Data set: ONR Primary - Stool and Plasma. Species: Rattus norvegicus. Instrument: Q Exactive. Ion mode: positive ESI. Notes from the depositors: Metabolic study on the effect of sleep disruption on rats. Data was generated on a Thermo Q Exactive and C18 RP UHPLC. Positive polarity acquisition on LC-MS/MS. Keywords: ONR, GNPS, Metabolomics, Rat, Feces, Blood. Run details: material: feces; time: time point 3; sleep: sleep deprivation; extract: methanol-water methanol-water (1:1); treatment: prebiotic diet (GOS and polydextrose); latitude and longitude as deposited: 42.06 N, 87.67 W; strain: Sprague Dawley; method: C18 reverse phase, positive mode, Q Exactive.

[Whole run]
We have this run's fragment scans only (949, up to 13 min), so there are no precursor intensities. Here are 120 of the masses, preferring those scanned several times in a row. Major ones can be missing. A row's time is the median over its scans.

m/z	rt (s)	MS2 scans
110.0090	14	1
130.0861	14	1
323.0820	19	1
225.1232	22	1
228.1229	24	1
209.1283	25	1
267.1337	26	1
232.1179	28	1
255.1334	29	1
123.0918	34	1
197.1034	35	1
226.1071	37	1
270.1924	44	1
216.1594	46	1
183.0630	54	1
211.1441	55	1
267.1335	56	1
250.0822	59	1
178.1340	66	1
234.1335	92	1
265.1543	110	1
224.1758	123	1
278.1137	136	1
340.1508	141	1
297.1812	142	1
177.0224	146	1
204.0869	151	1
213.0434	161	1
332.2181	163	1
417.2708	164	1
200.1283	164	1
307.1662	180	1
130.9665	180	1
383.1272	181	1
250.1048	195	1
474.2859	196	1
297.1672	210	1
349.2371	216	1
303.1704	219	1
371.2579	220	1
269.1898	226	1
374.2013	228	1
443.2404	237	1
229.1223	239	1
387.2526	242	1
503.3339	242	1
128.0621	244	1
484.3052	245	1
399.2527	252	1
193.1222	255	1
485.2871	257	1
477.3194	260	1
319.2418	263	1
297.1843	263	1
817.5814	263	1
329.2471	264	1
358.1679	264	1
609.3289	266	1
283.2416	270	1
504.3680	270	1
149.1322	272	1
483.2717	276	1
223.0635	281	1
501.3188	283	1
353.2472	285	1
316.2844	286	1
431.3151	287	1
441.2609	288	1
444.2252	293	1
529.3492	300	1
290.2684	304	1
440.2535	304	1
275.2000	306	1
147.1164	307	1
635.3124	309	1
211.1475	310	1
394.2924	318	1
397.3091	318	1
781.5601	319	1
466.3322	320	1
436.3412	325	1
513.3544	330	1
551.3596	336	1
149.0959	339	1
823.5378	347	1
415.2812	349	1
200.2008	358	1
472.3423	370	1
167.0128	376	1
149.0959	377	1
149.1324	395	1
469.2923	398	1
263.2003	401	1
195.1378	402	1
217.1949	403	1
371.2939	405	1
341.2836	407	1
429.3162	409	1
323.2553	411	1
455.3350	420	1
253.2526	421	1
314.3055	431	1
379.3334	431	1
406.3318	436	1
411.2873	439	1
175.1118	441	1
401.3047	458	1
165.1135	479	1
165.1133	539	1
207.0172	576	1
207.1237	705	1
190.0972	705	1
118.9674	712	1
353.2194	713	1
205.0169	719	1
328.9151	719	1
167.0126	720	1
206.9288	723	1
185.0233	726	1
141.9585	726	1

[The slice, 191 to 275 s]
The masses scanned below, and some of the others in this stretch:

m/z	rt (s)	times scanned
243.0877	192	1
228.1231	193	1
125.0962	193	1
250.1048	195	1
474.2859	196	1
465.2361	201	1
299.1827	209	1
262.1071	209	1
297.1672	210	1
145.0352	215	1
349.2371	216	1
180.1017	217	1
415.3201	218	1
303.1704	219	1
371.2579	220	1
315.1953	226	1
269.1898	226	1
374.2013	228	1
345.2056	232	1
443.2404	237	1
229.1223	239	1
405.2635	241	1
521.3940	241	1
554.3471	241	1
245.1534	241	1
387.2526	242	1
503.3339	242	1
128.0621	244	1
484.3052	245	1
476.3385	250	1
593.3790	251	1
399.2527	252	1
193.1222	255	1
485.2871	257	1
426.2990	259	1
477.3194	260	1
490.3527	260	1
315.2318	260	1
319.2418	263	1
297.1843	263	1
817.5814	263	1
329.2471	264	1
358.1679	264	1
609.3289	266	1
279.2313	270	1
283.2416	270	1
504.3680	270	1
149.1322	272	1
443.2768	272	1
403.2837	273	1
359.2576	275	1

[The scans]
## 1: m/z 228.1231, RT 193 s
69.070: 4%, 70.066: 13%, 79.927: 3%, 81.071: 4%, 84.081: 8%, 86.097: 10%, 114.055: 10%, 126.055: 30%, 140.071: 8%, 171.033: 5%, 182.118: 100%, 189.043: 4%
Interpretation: C11H18NO4+; most likely C11H17NO4 as [M+H]+. No structure assigned. Confidence 0.95. Class: Carboxylic acids and derivatives.
Annotated peaks:
- 182.118: C10H16NO2+
- 140.071: C7H10NO2+
- 126.055: C6H8NO2+
- 114.055: C5H8NO2+
- 86.097: C5H12N+
- 84.081: C5H10N+
- 70.066: C4H8N+
Candidates for C11H17NO4 [M+H]+, with the chance of each:
- 14% 2-(2,6-dioxopiperidin-1-yl)-4-methylpentanoic acid, CC(C)CC(C(=O)O)N1C(=O)CCCC1=O
- 14% 2-(2,6-dioxopiperidin-1-yl)-3-methylpentanoic acid, CCC(C)C(C(=O)O)N1C(=O)CCCC1=O
- 8% 2-(2,6-dioxopiperidin-1-yl)hexanoic acid, CCCCC(C(=O)O)N1C(=O)CCCC1=O
- 64% other

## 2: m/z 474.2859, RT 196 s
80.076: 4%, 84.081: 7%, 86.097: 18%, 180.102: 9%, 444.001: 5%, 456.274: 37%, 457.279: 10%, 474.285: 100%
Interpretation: Ranked ion formulas (unconfirmed): C27H40NO6+ 0.79; C22H45NNaO6S+ 0.13. If right, neutral C27H39NO6, [M+H]+. Assuming C27H40NO6+: peaks explained: 456.274 C27H38NO5+, 180.102 C10H14NO2+, 86.097 C5H12N+, 84.081 C5H10N+.

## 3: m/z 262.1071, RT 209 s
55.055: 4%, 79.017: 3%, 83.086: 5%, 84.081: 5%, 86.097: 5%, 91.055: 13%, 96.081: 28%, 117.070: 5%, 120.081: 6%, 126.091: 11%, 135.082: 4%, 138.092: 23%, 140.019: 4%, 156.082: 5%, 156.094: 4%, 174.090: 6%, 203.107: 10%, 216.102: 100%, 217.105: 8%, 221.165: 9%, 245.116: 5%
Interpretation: C14H16NO4+; most likely C14H15NO4 as [M+H]+. No structure assigned. Confidence 0.71.
Annotated peaks:
- 216.102: C13H14NO2+
- 203.107: C13H15O2+
- 138.092: C8H12NO+
- 126.091: C7H12NO+
- 120.081: C8H10N+
- 117.070: C9H9+
- 96.081: C6H10N+
- 91.055: C7H7+
- 84.081: C5H10N+
- 83.086: C6H11+

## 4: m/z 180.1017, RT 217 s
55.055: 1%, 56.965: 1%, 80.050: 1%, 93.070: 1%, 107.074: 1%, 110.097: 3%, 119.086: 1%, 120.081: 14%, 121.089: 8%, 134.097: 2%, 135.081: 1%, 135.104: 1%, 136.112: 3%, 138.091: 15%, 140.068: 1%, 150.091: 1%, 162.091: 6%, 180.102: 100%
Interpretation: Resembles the [M+H]+ spectrum of Methyl nicotinate (COC(=O)c1cccnc1, m/z 138.0550); the precursor differs by +C3H6. Likely C10H13NO2, observed as [M+H]+. Treat the relationship as a lead only.
Annotated peaks:
- 180.102: precursor
- 150.091: C9H12NO+
- 138.091: C8H12NO+
- 136.112: C9H14N+
- 134.097: C9H12N+
- 121.089: C8H11N+•
- 120.081: C8H10N+
- 110.097: C7H12N+
- 93.070: C7H9+
- 80.050: C5H6N+

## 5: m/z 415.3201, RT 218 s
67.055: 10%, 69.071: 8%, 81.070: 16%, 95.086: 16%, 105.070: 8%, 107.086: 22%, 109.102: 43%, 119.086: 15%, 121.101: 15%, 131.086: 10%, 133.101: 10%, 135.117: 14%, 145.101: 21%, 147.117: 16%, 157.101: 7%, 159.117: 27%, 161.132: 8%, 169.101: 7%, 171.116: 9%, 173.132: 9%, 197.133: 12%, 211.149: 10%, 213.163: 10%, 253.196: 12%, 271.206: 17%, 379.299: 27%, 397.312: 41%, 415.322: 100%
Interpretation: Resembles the [M+H-2H2O]+ spectrum of Muricholic acid (CC(CCC(=O)O)C1CCC2C3C(O)C(O)C4CC(O)CCC4(C)C3CCC12C, m/z 373.2737); the precursor differs by +C3H6. That gives C27H43O3+. The scaffold is a hypothesis.
Annotated peaks:
- 415.322: precursor
- 397.312: C27H41O2+
- 379.299: C27H39O+
- 213.163: C16H21+
- 173.132: C13H17+
- 161.132: C12H17+
- 159.117: C12H15+
- 157.101: C12H13+
- 147.117: C11H15+
- 145.101: C11H13+
- 135.117: C10H15+
- 133.101: C10H13+
- 131.086: C10H11+
- 121.101: C9H13+
- 119.086: C9H11+
- 109.102: C8H13+
- 107.086: C8H11+
- 105.070: C8H9+
- 95.086: C7H11+
- 81.070: C6H9+
- 67.055: C5H7+

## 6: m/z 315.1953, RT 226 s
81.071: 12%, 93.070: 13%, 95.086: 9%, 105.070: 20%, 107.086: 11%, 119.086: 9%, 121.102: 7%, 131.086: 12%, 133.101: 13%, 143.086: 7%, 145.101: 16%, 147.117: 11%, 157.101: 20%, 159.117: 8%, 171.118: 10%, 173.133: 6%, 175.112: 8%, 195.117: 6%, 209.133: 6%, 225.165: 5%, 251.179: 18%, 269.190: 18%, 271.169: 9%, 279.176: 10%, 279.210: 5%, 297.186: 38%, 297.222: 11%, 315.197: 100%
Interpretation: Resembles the [M+H-H2O]+ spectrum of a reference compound (C=C1CCC2C(C)(C(=O)O)CCCC2(C)C1CCC(=CCO)CO, m/z 319.2268); the precursor differs by -H4. Ion formula C20H27O3+. The link is tentative.
Annotated peaks:
- 315.197: precursor
- 297.186: C20H25O2+
- 279.176: C20H23O+
- 269.190: C19H25O+
- 251.179: C19H23+
- 225.165: C17H21+
- 209.133: C16H17+
- 195.117: C15H15+
- 173.133: C13H17+
- 171.118: C13H15+
- 159.117: C12H15+
- 157.101: C12H13+
- 147.117: C11H15+
- 145.101: C11H13+
- 143.086: C11H11+
- 133.101: C10H13+
- 131.086: C10H11+
- 121.102: C9H13+
- 119.086: C9H11+
- 107.086: C8H11+
- 105.070: C8H9+
- 95.086: C7H11+
- 93.070: C7H9+
- 81.071: C6H9+

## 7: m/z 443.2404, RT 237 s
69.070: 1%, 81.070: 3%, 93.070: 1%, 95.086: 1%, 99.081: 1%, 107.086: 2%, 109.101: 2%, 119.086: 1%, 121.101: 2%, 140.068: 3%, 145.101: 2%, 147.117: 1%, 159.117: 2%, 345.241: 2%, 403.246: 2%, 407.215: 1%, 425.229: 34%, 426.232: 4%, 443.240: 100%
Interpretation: C24H36NaO6+; most likely C24H36O6 as [M+Na]+. No structure assigned. Confidence 0.94.
Annotated peaks:
- 443.240: precursor
- 425.229: C24H34NaO5+
- 345.241: C20H34NaO3+
- 159.117: C12H15+
- 145.101: C11H13+
- 121.101: C9H13+
- 109.101: C8H13+
- 107.086: C8H11+
- 95.086: C7H11+
- 93.070: C7H9+
- 81.070: C6H9+

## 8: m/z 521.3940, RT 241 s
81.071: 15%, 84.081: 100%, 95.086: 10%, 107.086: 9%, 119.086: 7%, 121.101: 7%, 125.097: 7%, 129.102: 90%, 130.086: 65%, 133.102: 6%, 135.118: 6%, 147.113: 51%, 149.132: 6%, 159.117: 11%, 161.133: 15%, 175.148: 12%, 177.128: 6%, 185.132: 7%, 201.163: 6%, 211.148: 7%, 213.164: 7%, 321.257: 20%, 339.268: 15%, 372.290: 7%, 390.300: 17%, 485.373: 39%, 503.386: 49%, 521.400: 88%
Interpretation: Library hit: Lys-HDCA; C30H52N2O5; [M+H]+; CC12CCC(O)CC1C(O)CC1C3CCC(C(C)CCC(=O)NC(CCCCN)C(=O)O)C3(C)CCC12. Ambiguous: Lys-CDCA (CC(CCC(=O)NC(CCCCN)C(=O)O)C1CCC2C3C(O)CC4CC(O)CCC4(C)C3CCC12C) fits too.
Annotated peaks:
- 521.400: precursor
- 503.386: C30H51N2O4+
- 485.373: C30H49N2O3+
- 213.164: C16H21+
- 211.148: C16H19+
- 201.163: C15H21+
- 185.132: C14H17+
- 177.128: C12H17O+
- 175.148: C13H19+
- 161.133: C12H17+
- 159.117: C12H15+
- 149.132: C11H17+
- 147.113: C6H15N2O2+
- 135.118: C10H15+
- 133.102: C10H13+
- 130.086: C6H12NO2+
- 129.102: C6H13N2O+
- 125.097: C8H13O+
- 121.101: C9H13+
- 119.086: C9H11+
- 107.086: C8H11+
- 95.086: C7H11+
- 84.081: C5H10N+
- 81.071: C6H9+

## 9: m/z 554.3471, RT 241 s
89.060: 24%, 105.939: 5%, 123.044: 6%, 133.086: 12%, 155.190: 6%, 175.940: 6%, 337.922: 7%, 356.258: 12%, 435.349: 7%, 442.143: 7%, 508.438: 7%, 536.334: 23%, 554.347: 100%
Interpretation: Low-mass fragments fit 133.086 C6H13O3+, 89.060 C4H9O2+. Possible markers: 133.086 (polyethylene glycol unit), 89.060 (polyethylene glycol unit). Ranked ion formulas (unconfirmed): C26H53NO9P+ 0.40.

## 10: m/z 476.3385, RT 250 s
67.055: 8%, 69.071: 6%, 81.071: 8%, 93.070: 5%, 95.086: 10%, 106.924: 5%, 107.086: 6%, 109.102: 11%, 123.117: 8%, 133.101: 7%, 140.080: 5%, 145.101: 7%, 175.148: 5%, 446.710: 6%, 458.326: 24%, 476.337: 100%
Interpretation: Ranked ion formulas (unconfirmed): C28H46NO5+ 0.80. Assuming C28H46NO5+: assigned ions: 458.326 C28H44NO4+, 175.148 C13H19+, 145.101 C11H13+, 133.101 C10H13+, 123.117 C9H15+, 109.102 C8H13+, 107.086 C8H11+, 95.086 C7H11+, 93.070 C7H9+, 81.071 C6H9+, 69.071 C5H9+, 67.055 C5H7+.

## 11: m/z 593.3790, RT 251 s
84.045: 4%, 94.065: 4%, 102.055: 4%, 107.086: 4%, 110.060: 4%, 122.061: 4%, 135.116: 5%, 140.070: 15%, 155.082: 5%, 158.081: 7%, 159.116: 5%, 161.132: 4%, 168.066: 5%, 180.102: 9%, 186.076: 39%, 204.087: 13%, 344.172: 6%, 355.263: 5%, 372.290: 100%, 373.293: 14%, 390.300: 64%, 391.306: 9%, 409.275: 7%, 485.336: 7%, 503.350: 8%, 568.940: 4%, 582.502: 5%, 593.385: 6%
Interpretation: Mass differences fit C8H13NO5 to 390.300. Low-mass fragments fit 168.066 C8H10NO3+.

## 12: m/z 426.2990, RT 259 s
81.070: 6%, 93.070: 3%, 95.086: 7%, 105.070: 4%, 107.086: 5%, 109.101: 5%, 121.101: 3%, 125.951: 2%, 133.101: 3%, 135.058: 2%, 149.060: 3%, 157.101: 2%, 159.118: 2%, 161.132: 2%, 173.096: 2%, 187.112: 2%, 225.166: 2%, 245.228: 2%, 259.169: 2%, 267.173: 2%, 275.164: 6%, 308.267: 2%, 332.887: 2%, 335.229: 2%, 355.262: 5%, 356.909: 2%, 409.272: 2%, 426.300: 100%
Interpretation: Best ion formula, uncertain: C27H40NO3+. Confidence 0.68.
Annotated peaks:
- 426.300: precursor
- 409.272: C27H37O3+
- 355.262: C24H35O2+
- 275.164: C17H23O3+
- 259.169: C17H23O2+
- 187.112: C13H15O+
- 173.096: C12H13O+
- 161.132: C12H17+
- 159.118: C12H15+
- 157.101: C12H13+
- 149.060: C9H9O2+
- 133.101: C10H13+
- 121.101: C9H13+
- 109.101: C8H13+
- 107.086: C8H11+
- 105.070: C8H9+
- 95.086: C7H11+
- 93.070: C7H9+
- 81.070: C6H9+

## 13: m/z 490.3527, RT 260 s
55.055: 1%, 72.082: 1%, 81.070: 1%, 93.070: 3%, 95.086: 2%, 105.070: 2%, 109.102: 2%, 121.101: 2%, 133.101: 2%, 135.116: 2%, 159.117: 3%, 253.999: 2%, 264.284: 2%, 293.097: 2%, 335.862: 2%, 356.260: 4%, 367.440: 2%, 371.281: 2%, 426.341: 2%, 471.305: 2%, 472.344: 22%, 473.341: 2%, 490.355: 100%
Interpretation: Composition C29H48NO5+; not identified further. Confidence 0.99.
Annotated peaks:
- 490.355: precursor
- 472.344: C29H46NO4+
- 371.281: C21H39O5+
- 356.260: C23H34NO2+
- 159.117: C12H15+
- 133.101: C10H13+
- 121.101: C9H13+
- 109.102: C8H13+
- 105.070: C8H9+
- 95.086: C7H11+
- 93.070: C7H9+
- 81.070: C6H9+
- 55.055: C4H7+

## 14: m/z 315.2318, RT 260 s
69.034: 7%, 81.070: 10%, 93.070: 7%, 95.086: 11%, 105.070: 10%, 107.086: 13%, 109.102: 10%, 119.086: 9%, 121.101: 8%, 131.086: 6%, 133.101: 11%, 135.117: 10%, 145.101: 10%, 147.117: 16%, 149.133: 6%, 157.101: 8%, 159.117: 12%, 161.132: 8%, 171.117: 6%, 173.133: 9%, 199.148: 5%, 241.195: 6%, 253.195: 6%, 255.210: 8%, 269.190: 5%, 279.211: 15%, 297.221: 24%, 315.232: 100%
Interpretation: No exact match. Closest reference: pregnenolone, CC(=O)C1CCC2C3CC=C4CC(O)CCC4(C)C3CCC12C ([M+H]+ 317.2475), shifted by -2.0157 (-H2). Likely C21H30O2, observed as [M+H]+. Probably two fewer hydrogens (one more ring or double bond); the site is not known. The scaffold is a hypothesis.
Annotated peaks:
- 315.232: precursor
- 297.221: C21H29O+
- 279.211: C21H27+
- 253.195: C19H25+
- 241.195: C18H25+
- 199.148: C15H19+
- 173.133: C13H17+
- 171.117: C13H15+
- 161.132: C12H17+
- 159.117: C12H15+
- 157.101: C12H13+
- 149.133: C11H17+
- 147.117: C11H15+
- 145.101: C11H13+
- 135.117: C10H15+
- 133.101: C10H13+
- 131.086: C10H11+
- 121.101: C9H13+
- 119.086: C9H11+
- 109.102: C8H13+
- 107.086: C8H11+
- 105.070: C8H9+
- 95.086: C7H11+
- 93.070: C7H9+
- 81.070: C6H9+
- 69.034: C4H5O+

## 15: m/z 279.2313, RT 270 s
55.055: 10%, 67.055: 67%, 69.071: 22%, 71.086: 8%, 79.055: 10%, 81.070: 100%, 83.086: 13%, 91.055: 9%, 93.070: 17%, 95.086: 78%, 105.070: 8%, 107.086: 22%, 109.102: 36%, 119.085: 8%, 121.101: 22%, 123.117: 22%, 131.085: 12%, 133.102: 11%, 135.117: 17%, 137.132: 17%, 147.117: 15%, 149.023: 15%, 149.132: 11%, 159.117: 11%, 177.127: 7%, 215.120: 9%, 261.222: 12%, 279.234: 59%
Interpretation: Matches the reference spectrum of FA 18:2;O: C18H32O3, ion [M+H-H2O]+.
Annotated peaks:
- 279.234: precursor
- 261.222: C18H29O+
- 177.127: C12H17O+
- 149.132: C11H17+
- 147.117: C11H15+
- 137.132: C10H17+
- 135.117: C10H15+
- 133.102: C10H13+
- 131.085: C10H11+
- 123.117: C9H15+
- 121.101: C9H13+
- 119.085: C9H11+
- 109.102: C8H13+
- 107.086: C8H11+
- 105.070: C8H9+
- 95.086: C7H11+
- 93.070: C7H9+
- 91.055: C7H7+
- 83.086: C6H11+
- 81.070: C6H9+
- 79.055: C6H7+
- 71.086: C5H11+
- 69.071: C5H9+
- 67.055: C5H7+
- 55.055: C4H7+

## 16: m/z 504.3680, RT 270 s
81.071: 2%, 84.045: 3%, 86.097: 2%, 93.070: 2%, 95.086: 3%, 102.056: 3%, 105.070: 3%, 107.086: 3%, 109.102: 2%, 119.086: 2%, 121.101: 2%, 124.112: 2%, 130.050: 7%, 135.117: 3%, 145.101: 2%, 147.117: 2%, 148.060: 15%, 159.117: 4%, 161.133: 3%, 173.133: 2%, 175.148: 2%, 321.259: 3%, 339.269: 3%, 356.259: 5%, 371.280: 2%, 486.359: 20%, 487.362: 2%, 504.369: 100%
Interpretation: Composition C30H50NO5+; not identified further. Confidence 0.98.
Annotated peaks:
- 504.369: precursor
- 486.359: C30H48NO4+
- 371.280: C21H39O5+
- 356.259: C23H34NO2+
- 339.269: C24H35O+
- 175.148: C13H19+
- 173.133: C13H17+
- 161.133: C12H17+
- 159.117: C12H15+
- 148.060: C5H10NO4+
- 147.117: C11H15+
- 145.101: C11H13+
- 135.117: C10H15+
- 130.050: C5H8NO3+
- 124.112: C8H14N+
- 121.101: C9H13+
- 119.086: C9H11+
- 109.102: C8H13+
- 107.086: C8H11+
- 105.070: C8H9+
- 102.056: C4H8NO2+
- 95.086: C7H11+
- 93.070: C7H9+
- 86.097: C5H12N+
- 84.045: C4H6NO+
- 81.071: C6H9+

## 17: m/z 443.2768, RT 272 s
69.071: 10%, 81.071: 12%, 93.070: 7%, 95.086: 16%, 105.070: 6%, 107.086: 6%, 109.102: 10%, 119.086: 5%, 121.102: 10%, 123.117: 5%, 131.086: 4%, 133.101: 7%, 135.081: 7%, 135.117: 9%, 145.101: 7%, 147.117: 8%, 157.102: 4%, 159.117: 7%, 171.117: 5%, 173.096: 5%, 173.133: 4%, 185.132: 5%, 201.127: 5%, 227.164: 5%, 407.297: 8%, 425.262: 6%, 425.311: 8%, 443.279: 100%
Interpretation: Best ion formula, uncertain: C27H39O5+. Confidence 0.89.
Annotated peaks:
- 443.279: precursor
- 227.164: C13H23O3+
- 201.127: C14H17O+
- 185.132: C14H17+
- 173.133: C13H17+
- 173.096: C12H13O+
- 171.117: C13H15+
- 159.117: C12H15+
- 157.102: C12H13+
- 147.117: C11H15+
- 145.101: C11H13+
- 135.117: C10H15+
- 135.081: C9H11O+
- 133.101: C10H13+
- 131.086: C10H11+
- 123.117: C9H15+
- 121.102: C9H13+
- 119.086: C9H11+
- 109.102: C8H13+
- 107.086: C8H11+
- 105.070: C8H9+
- 95.086: C7H11+
- 93.070: C7H9+
- 81.071: C6H9+
- 69.071: C5H9+

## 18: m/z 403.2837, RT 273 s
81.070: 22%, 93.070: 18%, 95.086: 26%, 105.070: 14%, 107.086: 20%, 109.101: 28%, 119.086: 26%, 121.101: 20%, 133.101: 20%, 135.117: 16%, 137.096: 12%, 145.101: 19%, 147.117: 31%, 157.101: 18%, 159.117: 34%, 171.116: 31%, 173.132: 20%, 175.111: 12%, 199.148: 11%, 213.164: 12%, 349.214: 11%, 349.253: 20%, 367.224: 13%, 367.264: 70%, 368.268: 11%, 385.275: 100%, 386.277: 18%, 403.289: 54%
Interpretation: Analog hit: 9-acetyl-17-hydroxy-10,14-dimethyl-20-oxahexacyclo[11.9.0.0<2,10>.0<4,9>.0<14, 19>.0<19,21>]docosane | CC(=O)C12CCCCC1CC1C3CC4OC45CC(O)CCC5(C)C3CCC12C | [M+H]+ | delta +15.9949 | +O. That gives C25H38O4 ([M+H]+). The link is tentative.
Annotated peaks:
- 403.289: precursor
- 385.275: C25H37O3+
- 367.264: C25H35O2+
- 349.253: C25H33O+
- 213.164: C16H21+
- 199.148: C15H19+
- 173.132: C13H17+
- 171.116: C13H15+
- 159.117: C12H15+
- 157.101: C12H13+
- 147.117: C11H15+
- 145.101: C11H13+
- 137.096: C9H13O+
- 135.117: C10H15+
- 133.101: C10H13+
- 121.101: C9H13+
- 119.086: C9H11+
- 109.101: C8H13+
- 107.086: C8H11+
- 105.070: C8H9+
- 95.086: C7H11+
- 93.070: C7H9+
- 81.070: C6H9+

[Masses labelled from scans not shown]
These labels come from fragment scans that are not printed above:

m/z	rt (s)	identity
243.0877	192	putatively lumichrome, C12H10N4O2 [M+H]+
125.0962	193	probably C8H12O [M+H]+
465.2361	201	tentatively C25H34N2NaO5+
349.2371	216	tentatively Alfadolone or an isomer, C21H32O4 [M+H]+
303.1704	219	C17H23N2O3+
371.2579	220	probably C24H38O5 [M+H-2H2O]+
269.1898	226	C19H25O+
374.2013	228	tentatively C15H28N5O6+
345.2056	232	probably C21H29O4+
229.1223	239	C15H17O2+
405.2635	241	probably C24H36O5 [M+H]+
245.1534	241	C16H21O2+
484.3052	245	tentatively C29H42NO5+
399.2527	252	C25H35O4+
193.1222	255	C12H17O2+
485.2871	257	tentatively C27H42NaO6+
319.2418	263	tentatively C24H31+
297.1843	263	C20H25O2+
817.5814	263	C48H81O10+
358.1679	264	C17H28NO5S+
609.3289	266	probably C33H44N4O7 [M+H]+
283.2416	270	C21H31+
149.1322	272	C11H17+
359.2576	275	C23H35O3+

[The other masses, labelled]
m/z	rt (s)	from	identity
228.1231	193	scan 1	probably C11H17NO4 [M+H]+
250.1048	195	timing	probably [M+Na]+ of the molecule that gives 228.1231 (C11H17NO4)
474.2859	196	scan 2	unknown
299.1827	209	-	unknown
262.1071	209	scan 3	probably C14H15NO4 [M+H]+
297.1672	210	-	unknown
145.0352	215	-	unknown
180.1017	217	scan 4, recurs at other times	probably C10H13NO2 [M+H]+ (perhaps background, or a peak's tail)
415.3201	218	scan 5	C27H43O3+
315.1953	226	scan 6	C20H27O3+
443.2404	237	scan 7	probably C24H36O6 [M+Na]+
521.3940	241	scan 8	putatively Lys-HDCA or an isomer, C30H52N2O5 [M+H]+
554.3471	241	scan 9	unknown
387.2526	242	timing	probably [M+H-H2O]+ of the molecule that gives 405.2635 (C24H36O5)
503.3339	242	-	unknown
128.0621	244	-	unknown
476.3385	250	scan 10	unknown
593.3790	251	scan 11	unknown
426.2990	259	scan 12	tentatively C27H40NO3+
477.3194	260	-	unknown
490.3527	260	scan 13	C29H48NO5+
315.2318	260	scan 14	probably C21H30O2 [M+H]+
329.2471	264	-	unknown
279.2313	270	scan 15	putatively FA 18:2;O, C18H32O3 [M+H-H2O]+
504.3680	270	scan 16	C30H50NO5+
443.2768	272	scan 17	tentatively C27H39O5+
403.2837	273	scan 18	probably C25H38O4 [M+H]+

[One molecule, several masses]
- At 193 s, 2 masses probably come from one molecule, C11H17NO4: 228.1231 [M+H]+ and 250.1048 [M+Na]+.
- At 241 s, 2 masses probably come from one molecule, C24H36O5: 405.2635 [M+H]+ and 387.2526 [M+H-H2O]+.